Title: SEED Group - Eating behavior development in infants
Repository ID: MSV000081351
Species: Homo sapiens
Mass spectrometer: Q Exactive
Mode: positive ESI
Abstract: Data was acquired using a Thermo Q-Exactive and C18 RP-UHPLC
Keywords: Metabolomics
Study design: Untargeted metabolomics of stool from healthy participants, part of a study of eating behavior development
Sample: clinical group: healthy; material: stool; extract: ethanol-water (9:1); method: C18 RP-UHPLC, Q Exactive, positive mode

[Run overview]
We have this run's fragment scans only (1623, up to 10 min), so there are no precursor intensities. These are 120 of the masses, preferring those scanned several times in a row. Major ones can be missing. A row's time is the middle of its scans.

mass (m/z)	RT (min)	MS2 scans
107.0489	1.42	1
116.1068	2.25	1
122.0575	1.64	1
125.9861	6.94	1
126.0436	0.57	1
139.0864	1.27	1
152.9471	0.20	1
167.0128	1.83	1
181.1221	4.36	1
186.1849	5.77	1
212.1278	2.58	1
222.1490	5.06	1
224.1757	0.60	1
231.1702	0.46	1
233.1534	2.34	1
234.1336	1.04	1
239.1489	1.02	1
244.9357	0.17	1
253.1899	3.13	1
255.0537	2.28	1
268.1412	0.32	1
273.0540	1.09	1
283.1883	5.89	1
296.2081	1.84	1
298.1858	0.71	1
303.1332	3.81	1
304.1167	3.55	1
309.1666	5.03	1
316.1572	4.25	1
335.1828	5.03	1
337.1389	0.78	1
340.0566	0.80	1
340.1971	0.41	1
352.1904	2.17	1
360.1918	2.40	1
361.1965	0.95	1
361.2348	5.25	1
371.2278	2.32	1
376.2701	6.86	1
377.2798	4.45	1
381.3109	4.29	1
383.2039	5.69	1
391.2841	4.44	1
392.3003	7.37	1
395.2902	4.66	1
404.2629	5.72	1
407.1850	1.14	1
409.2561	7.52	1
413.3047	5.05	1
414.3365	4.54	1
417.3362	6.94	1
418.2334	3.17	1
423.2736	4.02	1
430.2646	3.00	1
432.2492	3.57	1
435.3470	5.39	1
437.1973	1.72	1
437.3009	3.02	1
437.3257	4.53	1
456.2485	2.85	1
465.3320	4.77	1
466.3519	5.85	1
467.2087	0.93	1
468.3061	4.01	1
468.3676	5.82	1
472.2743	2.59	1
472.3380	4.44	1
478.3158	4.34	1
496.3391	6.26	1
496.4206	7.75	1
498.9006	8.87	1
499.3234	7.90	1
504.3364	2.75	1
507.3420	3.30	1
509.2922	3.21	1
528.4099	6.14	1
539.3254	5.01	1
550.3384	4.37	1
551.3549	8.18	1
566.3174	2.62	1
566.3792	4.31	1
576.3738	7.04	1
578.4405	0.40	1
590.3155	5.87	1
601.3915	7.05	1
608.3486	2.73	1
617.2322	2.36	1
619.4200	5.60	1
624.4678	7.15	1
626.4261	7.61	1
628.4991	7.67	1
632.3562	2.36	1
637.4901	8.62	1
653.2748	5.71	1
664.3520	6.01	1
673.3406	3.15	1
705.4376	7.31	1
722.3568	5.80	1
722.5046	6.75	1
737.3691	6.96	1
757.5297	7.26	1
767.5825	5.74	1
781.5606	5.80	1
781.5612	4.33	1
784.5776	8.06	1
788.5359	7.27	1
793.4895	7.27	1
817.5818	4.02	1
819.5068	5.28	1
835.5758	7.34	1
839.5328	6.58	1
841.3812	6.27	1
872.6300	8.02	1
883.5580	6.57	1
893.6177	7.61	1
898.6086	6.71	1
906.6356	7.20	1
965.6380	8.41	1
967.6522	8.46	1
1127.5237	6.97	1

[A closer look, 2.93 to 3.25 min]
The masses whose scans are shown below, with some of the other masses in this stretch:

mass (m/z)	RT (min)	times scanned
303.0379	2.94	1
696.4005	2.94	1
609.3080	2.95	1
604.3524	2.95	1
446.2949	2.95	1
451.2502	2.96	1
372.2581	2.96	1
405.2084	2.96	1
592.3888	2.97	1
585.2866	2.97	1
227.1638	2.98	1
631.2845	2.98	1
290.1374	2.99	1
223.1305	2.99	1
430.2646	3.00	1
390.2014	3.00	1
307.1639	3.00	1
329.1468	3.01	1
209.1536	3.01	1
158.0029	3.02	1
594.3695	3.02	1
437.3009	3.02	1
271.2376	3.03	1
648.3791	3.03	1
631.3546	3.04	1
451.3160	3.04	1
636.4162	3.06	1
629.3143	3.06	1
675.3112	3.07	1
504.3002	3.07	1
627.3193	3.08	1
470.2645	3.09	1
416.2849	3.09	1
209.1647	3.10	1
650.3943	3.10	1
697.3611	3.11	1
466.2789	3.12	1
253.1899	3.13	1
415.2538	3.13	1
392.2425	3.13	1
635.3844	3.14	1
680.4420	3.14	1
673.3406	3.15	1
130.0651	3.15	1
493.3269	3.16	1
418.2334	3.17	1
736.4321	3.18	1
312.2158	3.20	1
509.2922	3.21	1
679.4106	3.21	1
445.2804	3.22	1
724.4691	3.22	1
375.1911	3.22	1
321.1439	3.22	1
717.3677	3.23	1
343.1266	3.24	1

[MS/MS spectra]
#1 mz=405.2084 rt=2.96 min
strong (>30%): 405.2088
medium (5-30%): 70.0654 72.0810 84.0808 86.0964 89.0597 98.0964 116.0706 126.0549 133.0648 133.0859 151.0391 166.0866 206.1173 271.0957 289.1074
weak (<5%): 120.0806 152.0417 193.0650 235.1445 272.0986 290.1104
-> By mass alone: 166.0866 C9H12NO2+, 133.0859 C6H13O3+, 126.0549 C6H8NO2+, 120.0806 C8H10N+, 116.0706 C5H10NO2+, 98.0964 C6H12N+, 89.0597 C4H9O2+, 86.0964 C5H12N+, 84.0808 C5H10N+, 72.0810 C4H10N+, 70.0654 C4H8N+. No formula scored well. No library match.

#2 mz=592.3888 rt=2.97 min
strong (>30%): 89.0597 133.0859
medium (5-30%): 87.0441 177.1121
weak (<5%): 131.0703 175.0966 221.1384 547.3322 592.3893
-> Likely formula C26H54O13 ([M+NH4]+, ion C26H58NO13+). Confidence 0.77.
Ranked candidates for C26H54O13 [M+NH4]+:
CCOCCOCCOCCOCCOCCOCCOCCOCCOCCOCCOCCOCCO (0.43)
OCCOCCOCCOCCOCCOCCCCOCCOCCOCCOCCOCCOCCO (0.05)
something else (0.52)
Annotated peaks:
592.3893 C26H58NO13+ precursor
177.1121 C8H17O4+
133.0859 C6H13O3+
89.0597 C4H9O2+
87.0441 C4H7O2+

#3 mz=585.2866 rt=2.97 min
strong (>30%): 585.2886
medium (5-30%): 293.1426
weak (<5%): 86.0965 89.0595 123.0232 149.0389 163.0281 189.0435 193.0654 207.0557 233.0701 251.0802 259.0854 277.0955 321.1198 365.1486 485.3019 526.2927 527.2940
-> By mass alone: 89.0595 C4H9O2+, 86.0965 C5H12N+. No formula scored well. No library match.

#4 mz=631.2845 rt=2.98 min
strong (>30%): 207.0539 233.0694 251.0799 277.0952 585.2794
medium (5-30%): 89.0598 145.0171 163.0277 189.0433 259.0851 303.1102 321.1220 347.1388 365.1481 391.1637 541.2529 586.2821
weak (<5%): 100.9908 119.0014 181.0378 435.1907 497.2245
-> Mass differences fit CH2O2 to 585.2794. By mass alone: 89.0598 C4H9O2+. No formula scored well. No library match.

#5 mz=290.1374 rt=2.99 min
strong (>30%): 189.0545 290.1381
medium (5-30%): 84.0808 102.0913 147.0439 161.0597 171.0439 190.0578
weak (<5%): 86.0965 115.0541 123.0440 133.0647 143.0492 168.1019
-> Tentatively O=C(C=CC=Cc1ccc(O)c(O)c1)N1CCC(O)CC1 (C16H19NO4, [M+H]+). Confidence 0.70.
Ranked candidates for C16H19NO4 [M+H]+:
O=C(C=CC=Cc1ccc(O)c(O)c1)N1CCC(O)CC1 (0.70)
something else (0.30)
Annotated peaks:
290.1381 C16H20NO4+ precursor
189.0545 C11H9O3+ (C5H11NO lost)
171.0439 C11H7O2+ (C5H13NO2 lost)
161.0597 C10H9O2+ (C6H11NO2 lost)
147.0439 C9H7O2+ (C7H13NO2 lost)
133.0647 C9H9O+ (C7H11NO3 lost)
123.0440 C7H7O2+ (C9H13NO2 lost)
102.0913 C5H12NO+ (C11H8O3 lost)
84.0808 C5H10N+

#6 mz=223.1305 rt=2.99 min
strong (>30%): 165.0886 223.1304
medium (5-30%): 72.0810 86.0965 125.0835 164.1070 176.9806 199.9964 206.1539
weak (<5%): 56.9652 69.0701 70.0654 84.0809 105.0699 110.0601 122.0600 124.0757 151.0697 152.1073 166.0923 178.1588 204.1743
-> By mass alone: 164.1070 C10H14NO+, 86.0965 C5H12N+, 84.0809 C5H10N+, 72.0810 C4H10N+, 70.0654 C4H8N+. No formula scored well. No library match.

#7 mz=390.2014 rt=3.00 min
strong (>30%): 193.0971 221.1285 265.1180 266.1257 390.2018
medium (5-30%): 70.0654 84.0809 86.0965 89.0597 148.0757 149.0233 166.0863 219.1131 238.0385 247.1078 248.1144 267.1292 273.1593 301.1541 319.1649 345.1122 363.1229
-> Ranked ion formulas (unconfirmed): C20H28N3O5+, score 0.55. If right, neutral C20H27N3O5, [M+H]+. Under C20H28N3O5+: fragment formulas: 319.1649 C17H23N2O4+, 301.1541 C17H21N2O3+, 273.1593 C16H21N2O2+, 265.1180 C13H17N2O4+, 247.1078 C13H15N2O3+, 221.1285 C12H17N2O2+, 219.1131 C12H15N2O2+, 193.0971 C10H13N2O2+, 166.0863 C9H12NO2+, 149.0233 C8H5O3+, 148.0757 C9H10NO+, 86.0965 C5H12N+, 84.0809 C5H10N+, 70.0654 C4H8N+. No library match.

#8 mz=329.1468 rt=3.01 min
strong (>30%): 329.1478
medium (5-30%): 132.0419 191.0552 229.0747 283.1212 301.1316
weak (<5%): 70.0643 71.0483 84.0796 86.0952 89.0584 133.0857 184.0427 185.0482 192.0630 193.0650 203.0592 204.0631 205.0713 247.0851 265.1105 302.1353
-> Tentative composition C16H22N2NaO4+. A better scan would help confirm this.

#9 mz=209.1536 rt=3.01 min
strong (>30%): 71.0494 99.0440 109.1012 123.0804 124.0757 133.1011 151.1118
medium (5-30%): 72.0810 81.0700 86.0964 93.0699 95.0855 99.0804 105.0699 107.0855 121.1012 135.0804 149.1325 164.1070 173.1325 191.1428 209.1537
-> Mass differences fit H2O to 191.1428, 2 H2O to 173.1325, C2H4O2 to 149.1325. By mass alone: 164.1070 C10H14NO+, 151.1118 C10H15O+, 149.1325 C11H17+, 135.0804 C9H11O+, 133.1011 C10H13+, 123.0804 C8H11O+, 121.1012 C9H13+, 109.1012 C8H13+, 107.0855 C8H11+, 105.0699 C8H9+, 99.0804 C6H11O+, 99.0440 C5H7O2+, 95.0855 C7H11+, 93.0699 C7H9+, 86.0964 C5H12N+, 81.0700 C6H9+, 72.0810 C4H10N+, 71.0494 C4H7O+. No formula scored well. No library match.

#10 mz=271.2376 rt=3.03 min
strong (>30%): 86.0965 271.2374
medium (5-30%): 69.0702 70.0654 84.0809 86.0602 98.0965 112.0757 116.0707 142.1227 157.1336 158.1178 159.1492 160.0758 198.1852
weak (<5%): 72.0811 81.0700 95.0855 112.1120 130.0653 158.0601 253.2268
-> By mass alone: 159.1492 C8H19N2O+, 158.1178 C8H16NO2+, 157.1336 C8H17N2O+, 142.1227 C8H16NO+, 116.0707 C5H10NO2+, 112.1120 C7H14N+, 112.0757 C6H10NO+, 98.0965 C6H12N+, 95.0855 C7H11+, 86.0965 C5H12N+, 86.0602 C4H8NO+, 84.0809 C5H10N+, 81.0700 C6H9+, 72.0811 C4H10N+, 70.0654 C4H8N+, 69.0702 C5H9+. No formula scored well. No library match.

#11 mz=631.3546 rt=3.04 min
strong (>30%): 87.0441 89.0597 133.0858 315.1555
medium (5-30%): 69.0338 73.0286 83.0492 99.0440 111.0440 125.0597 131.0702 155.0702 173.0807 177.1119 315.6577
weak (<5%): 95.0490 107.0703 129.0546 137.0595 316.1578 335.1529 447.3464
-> Likely formula C28H54O15 ([M+H]+, ion C28H55O15+). Confidence 0.84.
Ranked candidates for C28H54O15 [M+H]+:
OCCOCCOCCOCCOCCOCCOC1COC2C(OCCOCCOCCOCCOCCO)COC12 (in silico) (0.17)
something else (0.83)
Annotated peaks:
177.1119 C8H17O4+
173.0807 C8H13O4+
155.0702 C8H11O3+
137.0595 C8H9O2+
133.0858 C6H13O3+
131.0702 C6H11O3+
125.0597 C7H9O2+
111.0440 C6H7O2+
99.0440 C5H7O2+
89.0597 C4H9O2+
87.0441 C4H7O2+
83.0492 C5H7O+
73.0286 C3H5O2+
69.0338 C4H5O+

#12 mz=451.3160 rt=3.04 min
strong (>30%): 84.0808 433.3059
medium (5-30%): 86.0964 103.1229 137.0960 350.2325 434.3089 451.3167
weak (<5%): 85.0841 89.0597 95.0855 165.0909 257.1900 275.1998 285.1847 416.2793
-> The ion is C25H43N2O5+. Confidence 0.90.
Annotated peaks:
451.3167 C25H43N2O5+ precursor
433.3059 C25H41N2O4+ (H2O lost)
350.2325 C20H32NO4+ (C5H11NO lost)
275.1998 C18H27O2+ (C7H16N2O3 lost)
137.0960 C9H13O+
103.1229 C5H15N2+
86.0964 C5H12N+
84.0808 C5H10N+

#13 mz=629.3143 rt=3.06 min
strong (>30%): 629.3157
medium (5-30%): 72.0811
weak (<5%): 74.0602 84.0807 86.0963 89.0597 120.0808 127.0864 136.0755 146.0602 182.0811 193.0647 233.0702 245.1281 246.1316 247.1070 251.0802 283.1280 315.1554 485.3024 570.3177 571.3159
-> By mass alone: 136.0755 C8H10NO+, 127.0864 C6H11N2O+, 120.0808 C8H10N+, 89.0597 C4H9O2+, 86.0963 C5H12N+, 84.0807 C5H10N+, 74.0602 C3H8NO+, 72.0811 C4H10N+. No formula scored well. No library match.

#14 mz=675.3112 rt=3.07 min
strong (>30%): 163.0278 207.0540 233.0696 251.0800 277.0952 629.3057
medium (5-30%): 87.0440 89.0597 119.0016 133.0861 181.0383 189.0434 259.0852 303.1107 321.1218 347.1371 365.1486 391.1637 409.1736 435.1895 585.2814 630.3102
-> Mass differences fit CH2O2 to 629.3057. By mass alone: 133.0861 C6H13O3+, 89.0597 C4H9O2+, 87.0440 C4H7O2+. No formula scored well. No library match.

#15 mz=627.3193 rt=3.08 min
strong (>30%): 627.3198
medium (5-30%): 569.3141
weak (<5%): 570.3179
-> Tentative composition C26H52NaO15+. A better scan would help confirm this. Confidence 0.70.
Annotated peaks:
627.3198 C26H52NaO15+ precursor
569.3141 C24H50NaO13+ (C2H2O2 lost)

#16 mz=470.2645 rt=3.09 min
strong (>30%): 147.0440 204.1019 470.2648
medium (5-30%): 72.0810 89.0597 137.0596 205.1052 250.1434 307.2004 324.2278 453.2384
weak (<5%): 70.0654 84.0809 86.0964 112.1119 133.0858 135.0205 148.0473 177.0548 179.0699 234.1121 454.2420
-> The ion is C26H36N3O5+. Confidence 0.98.
Annotated peaks:
470.2648 C26H36N3O5+ precursor
453.2384 C26H33N2O5+ (NH3 lost)
324.2278 C17H30N3O3+ (C9H6O2 lost)
307.2004 C17H27N2O3+ (C9H9NO2 lost)
250.1434 C14H20NO3+
204.1019 C12H14NO2+
147.0440 C9H7O2+
137.0596 C8H9O2+
112.1119 C7H14N+
72.0810 C4H10N+

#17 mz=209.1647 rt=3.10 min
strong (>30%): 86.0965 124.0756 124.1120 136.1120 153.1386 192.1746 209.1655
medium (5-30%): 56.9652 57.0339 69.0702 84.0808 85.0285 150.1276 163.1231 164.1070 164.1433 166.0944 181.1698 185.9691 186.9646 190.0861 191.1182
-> Likely formula C12H20N2O ([M+H]+, ion C12H21N2O+). Confidence 0.79.
Annotated peaks:
209.1655 C12H21N2O+ precursor
181.1698 C11H21N2+ (CO lost)
164.1433 C11H18N+ (CH3NO lost)
164.1070 C10H14NO+ (C2H7N lost)
163.1231 C10H15N2+ (C2H6O lost)
153.1386 C9H17N2+ (C3H4O lost)
150.1276 C10H16N+ (C2H5NO lost)
136.1120 C9H14N+ (C3H7NO lost)
124.1120 C8H14N+ (C4H7NO lost)
124.0756 C7H10NO+ (C5H11N lost)
86.0965 C5H12N+ (C7H9NO lost)
84.0808 C5H10N+ (C7H11NO lost)
69.0702 C5H9+ (C7H12N2O lost)
57.0339 C3H5O+ (C9H16N2 lost)

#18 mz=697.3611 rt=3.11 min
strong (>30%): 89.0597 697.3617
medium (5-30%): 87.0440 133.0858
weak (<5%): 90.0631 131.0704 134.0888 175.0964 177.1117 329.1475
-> Tentative composition C32H57O16+. A better scan would help confirm this. Confidence 0.65.
Annotated peaks:
697.3617 C32H57O16+ precursor
177.1117 C8H17O4+
133.0858 C6H13O3+
131.0704 C6H11O3+
89.0597 C4H9O2+
87.0440 C4H7O2+

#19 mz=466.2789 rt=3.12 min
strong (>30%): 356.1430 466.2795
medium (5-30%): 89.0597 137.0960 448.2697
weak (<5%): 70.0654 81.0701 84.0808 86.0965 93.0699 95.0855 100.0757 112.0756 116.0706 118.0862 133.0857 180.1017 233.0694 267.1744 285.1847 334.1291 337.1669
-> Tentative composition C25H40NO7+. This spectrum alone may not be enough to confirm it.

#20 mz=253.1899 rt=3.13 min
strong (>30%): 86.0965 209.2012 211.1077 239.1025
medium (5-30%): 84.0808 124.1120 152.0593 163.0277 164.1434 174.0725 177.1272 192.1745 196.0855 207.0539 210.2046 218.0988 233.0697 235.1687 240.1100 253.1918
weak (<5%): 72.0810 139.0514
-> Mass differences fit CO2 to 209.2012. By mass alone: 164.1434 C11H18N+, 124.1120 C8H14N+, 86.0965 C5H12N+, 84.0808 C5H10N+. No formula scored well. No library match.

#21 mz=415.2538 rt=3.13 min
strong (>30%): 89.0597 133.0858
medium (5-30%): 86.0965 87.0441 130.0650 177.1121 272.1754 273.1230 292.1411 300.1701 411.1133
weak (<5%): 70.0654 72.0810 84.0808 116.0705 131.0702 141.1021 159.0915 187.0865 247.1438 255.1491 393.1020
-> By mass alone: 133.0858 C6H13O3+, 130.0650 C9H8N+, 89.0597 C4H9O2+, 87.0441 C4H7O2+, 86.0965 C5H12N+. No formula scored well. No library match.

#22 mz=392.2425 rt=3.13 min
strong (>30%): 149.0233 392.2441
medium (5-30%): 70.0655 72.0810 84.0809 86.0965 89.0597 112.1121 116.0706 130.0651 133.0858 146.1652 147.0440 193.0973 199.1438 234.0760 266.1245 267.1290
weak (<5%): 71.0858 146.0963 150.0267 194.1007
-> Tentative composition C22H34NO5+. Confidence 0.76.
Annotated peaks:
392.2441 C22H34NO5+ precursor
234.0760 C12H12NO4+ (C10H22O lost)
149.0233 C8H5O3+
147.0440 C9H7O2+
146.0963 C10H12N+
130.0651 C9H8N+
116.0706 C5H10NO2+
112.1121 C7H14N+
86.0965 C5H12N+
84.0809 C5H10N+
72.0810 C4H10N+
71.0858 C5H11+
70.0655 C4H8N+

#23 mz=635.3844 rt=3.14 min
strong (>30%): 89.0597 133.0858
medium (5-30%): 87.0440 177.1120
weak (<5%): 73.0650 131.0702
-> [M+H]+ of C28H58O15, probably HO-PEG14-OH, OCCOCCOCCOCCOCCOCCOCCOCCOCCOCCOCCOCCOCCOCCO. Confidence 0.83.
Ranked candidates for C28H58O15 [M+H]+:
HO-PEG14-OH, OCCOCCOCCOCCOCCOCCOCCOCCOCCOCCOCCOCCOCCOCCO (0.83)
something else (0.17)
Annotated peaks:
177.1120 C8H17O4+ from *CCOCCOCCOCCO
133.0858 C6H13O3+ from *CCOCCOCCO
89.0597 C4H9O2+ from *CCOCCO
87.0440 C4H7O2+

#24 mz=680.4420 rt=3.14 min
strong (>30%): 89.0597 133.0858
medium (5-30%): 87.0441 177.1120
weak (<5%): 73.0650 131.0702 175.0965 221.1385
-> Likely formula C30H62O15 ([M+NH4]+, ion C30H66NO15+). Confidence 0.87. Class: Organooxygen compounds.
Ranked candidates for C30H62O15 [M+NH4]+:
CCOCCOCCOCCOCCOCCOCCOCCOCCOCCOCCOCCOCCOCCOCCO (0.43)
OCCOCCOCCOCCOCCOCCOCCCCOCCOCCOCCOCCOCCOCCOCCO (0.17)
something else (0.40)
Annotated peaks:
177.1120 C8H17O4+
133.0858 C6H13O3+
131.0702 C6H11O3+
89.0597 C4H9O2+
87.0441 C4H7O2+

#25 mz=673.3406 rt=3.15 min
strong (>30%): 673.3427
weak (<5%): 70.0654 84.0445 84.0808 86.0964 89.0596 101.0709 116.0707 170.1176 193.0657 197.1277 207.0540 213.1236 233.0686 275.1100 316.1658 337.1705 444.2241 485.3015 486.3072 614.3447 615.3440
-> Comes out with scan 23, and together they fit one molecule, C28H58O15, as [M+H]+ there and [M+K]+ here. Going by this scan only: By mass alone: 170.1176 C9H16NO2+, 116.0707 C5H10NO2+, 101.0709 C4H9N2O+, 89.0596 C4H9O2+, 86.0964 C5H12N+, 84.0808 C5H10N+, 84.0445 C4H6NO+, 70.0654 C4H8N+. No formula scored well. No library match.

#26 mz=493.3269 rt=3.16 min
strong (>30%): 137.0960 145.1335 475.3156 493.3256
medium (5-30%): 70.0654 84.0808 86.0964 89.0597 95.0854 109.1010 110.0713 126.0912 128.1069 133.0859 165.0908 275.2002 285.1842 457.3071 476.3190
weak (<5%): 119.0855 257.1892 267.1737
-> Tentative composition C27H45N2O6+. Confidence 0.87.
Annotated peaks:
493.3256 C27H45N2O6+ precursor
475.3156 C27H43N2O5+ (H2O lost)
457.3071 C27H41N2O4+ (2 H2O lost)
285.1842 C19H25O2+
275.2002 C18H27O2+
267.1737 C19H23O+
257.1892 C18H25O+
165.0908 C10H13O2+
145.1335 C7H17N2O+
137.0960 C9H13O+
128.1069 C7H14NO+
126.0912 C7H12NO+
119.0855 C9H11+
109.1010 C8H13+
95.0854 C7H11+
86.0964 C5H12N+
84.0808 C5H10N+
70.0654 C4H8N+

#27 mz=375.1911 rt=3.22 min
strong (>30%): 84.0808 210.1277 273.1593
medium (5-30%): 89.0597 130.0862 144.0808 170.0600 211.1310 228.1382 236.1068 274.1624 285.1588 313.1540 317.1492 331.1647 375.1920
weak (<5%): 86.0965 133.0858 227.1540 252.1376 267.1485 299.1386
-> Tentative composition C20H27N2O5+. Confidence 0.67.
Annotated peaks:
375.1920 C20H27N2O5+ precursor
331.1647 C18H23N2O4+ (C2H4O lost)
317.1492 C17H21N2O4+ (C3H6O lost)
313.1540 C18H21N2O3+ (C2H6O2 lost)
285.1588 C17H21N2O2+ (C3H6O3 lost)
273.1593 C16H21N2O2+ (C4H6O3 lost)
228.1382 C15H18NO+ (C5H9NO4 lost)
210.1277 C15H16N+ (C5H11NO5 lost)
170.0600 C11H8NO+
144.0808 C10H10N+
130.0862 C6H12NO2+
84.0808 C5H10N+

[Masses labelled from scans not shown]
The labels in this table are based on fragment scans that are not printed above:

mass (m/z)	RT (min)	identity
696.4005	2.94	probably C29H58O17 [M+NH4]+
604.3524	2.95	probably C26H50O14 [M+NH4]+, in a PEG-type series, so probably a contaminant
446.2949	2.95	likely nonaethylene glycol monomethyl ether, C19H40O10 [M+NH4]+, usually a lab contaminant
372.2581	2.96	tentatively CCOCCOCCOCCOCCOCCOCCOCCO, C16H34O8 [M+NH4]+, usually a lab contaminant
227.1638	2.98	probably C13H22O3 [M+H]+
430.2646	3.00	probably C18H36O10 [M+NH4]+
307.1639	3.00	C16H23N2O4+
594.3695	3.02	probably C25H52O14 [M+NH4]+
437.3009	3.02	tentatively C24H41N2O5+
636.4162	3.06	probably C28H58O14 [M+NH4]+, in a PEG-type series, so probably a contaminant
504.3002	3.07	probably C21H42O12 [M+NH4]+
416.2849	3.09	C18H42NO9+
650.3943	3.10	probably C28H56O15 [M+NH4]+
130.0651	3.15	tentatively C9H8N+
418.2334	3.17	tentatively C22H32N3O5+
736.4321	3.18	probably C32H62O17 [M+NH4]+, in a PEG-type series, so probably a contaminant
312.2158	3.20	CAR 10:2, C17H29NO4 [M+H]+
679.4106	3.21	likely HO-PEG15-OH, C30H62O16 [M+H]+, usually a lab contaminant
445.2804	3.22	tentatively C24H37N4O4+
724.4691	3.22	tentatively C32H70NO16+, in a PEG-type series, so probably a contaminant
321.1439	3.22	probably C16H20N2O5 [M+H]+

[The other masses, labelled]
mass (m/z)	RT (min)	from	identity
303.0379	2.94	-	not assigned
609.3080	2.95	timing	probably [M+Na]+ of the molecule that gives 604.3524 (C26H50O14), in a PEG-type series, so probably a contaminant
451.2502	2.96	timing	probably [M+Na]+ of the molecule that gives 446.2949 (likely nonaethylene glycol monomethyl ether), usually a lab contaminant
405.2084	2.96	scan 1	not assigned
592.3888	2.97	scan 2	probably C26H54O13 [M+NH4]+, in a PEG-type series, so probably a contaminant
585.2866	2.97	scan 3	not assigned
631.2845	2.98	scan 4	not assigned
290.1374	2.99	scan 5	tentatively O=C(C=CC=Cc1ccc(O)c(O)c1)N1CCC(O)CC1, C16H19NO4 [M+H]+
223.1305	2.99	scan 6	not assigned
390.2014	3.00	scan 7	not assigned
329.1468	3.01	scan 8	tentatively C16H22N2NaO4+
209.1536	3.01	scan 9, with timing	probably [M+H-H2O]+ of the molecule that gives 227.1638 (C13H22O3)
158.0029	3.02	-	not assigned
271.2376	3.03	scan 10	not assigned
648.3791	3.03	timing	probably [M+NH4]+ of the molecule that gives 631.3546 (C28H54O15)
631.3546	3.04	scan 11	probably C28H54O15 [M+H]+
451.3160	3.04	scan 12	C25H43N2O5+
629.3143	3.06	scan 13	not assigned
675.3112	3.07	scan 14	not assigned
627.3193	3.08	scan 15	tentatively C26H52NaO15+
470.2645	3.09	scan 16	C26H36N3O5+
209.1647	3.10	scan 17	probably C12H20N2O [M+H]+
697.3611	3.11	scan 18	tentatively C32H57O16+
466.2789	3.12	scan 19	tentatively C25H40NO7+
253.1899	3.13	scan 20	not assigned
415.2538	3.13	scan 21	not assigned
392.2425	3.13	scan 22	tentatively C22H34NO5+
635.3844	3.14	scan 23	likely HO-PEG14-OH, C28H58O15 [M+H]+, usually a lab contaminant
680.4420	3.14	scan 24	probably C30H62O15 [M+NH4]+, in a PEG-type series, so probably a contaminant
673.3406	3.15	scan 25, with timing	probably [M+K]+ of the molecule that gives 635.3844 (likely HO-PEG14-OH), usually a lab contaminant
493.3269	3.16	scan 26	tentatively C27H45N2O6+
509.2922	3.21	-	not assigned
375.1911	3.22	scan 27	tentatively C20H27N2O5+
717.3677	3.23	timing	probably [M+K]+ of the molecule that gives 679.4106 (likely HO-PEG15-OH), usually a lab contaminant
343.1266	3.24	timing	probably [M+Na]+ of the molecule that gives 321.1439 (C16H20N2O5)

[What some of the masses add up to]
- At 2.95 min, 2 masses probably come from one molecule, C26H50O14, in a PEG-type series, so probably a contaminant: 604.3524 [M+NH4]+ and 609.3080 [M+Na]+.
- At 2.95 min, 2 masses probably come from one molecule, likely nonaethylene glycol monomethyl ether (C19H40O10), usually a lab contaminant: 446.2949 [M+NH4]+ and 451.2502 [M+Na]+.
- At 2.98 min, 2 masses probably come from one molecule, C13H22O3: 227.1638 [M+H]+ and 209.1536 [M+H-H2O]+.
- At 3.04 min, 2 masses probably come from one molecule, C28H54O15: 631.3546 [M+H]+ and 648.3791 [M+NH4]+.
- At 3.14 min, 2 masses probably come from one molecule, likely HO-PEG14-OH (C28H58O15), usually a lab contaminant: 635.3844 [M+H]+ and 673.3406 [M+K]+.
- At 3.21 min, 2 masses probably come from one molecule, likely HO-PEG15-OH (C30H62O16), usually a lab contaminant: 679.4106 [M+H]+ and 717.3677 [M+K]+.
- At 3.22 min, 2 masses probably come from one molecule, C16H20N2O5: 321.1439 [M+H]+ and 343.1266 [M+Na]+.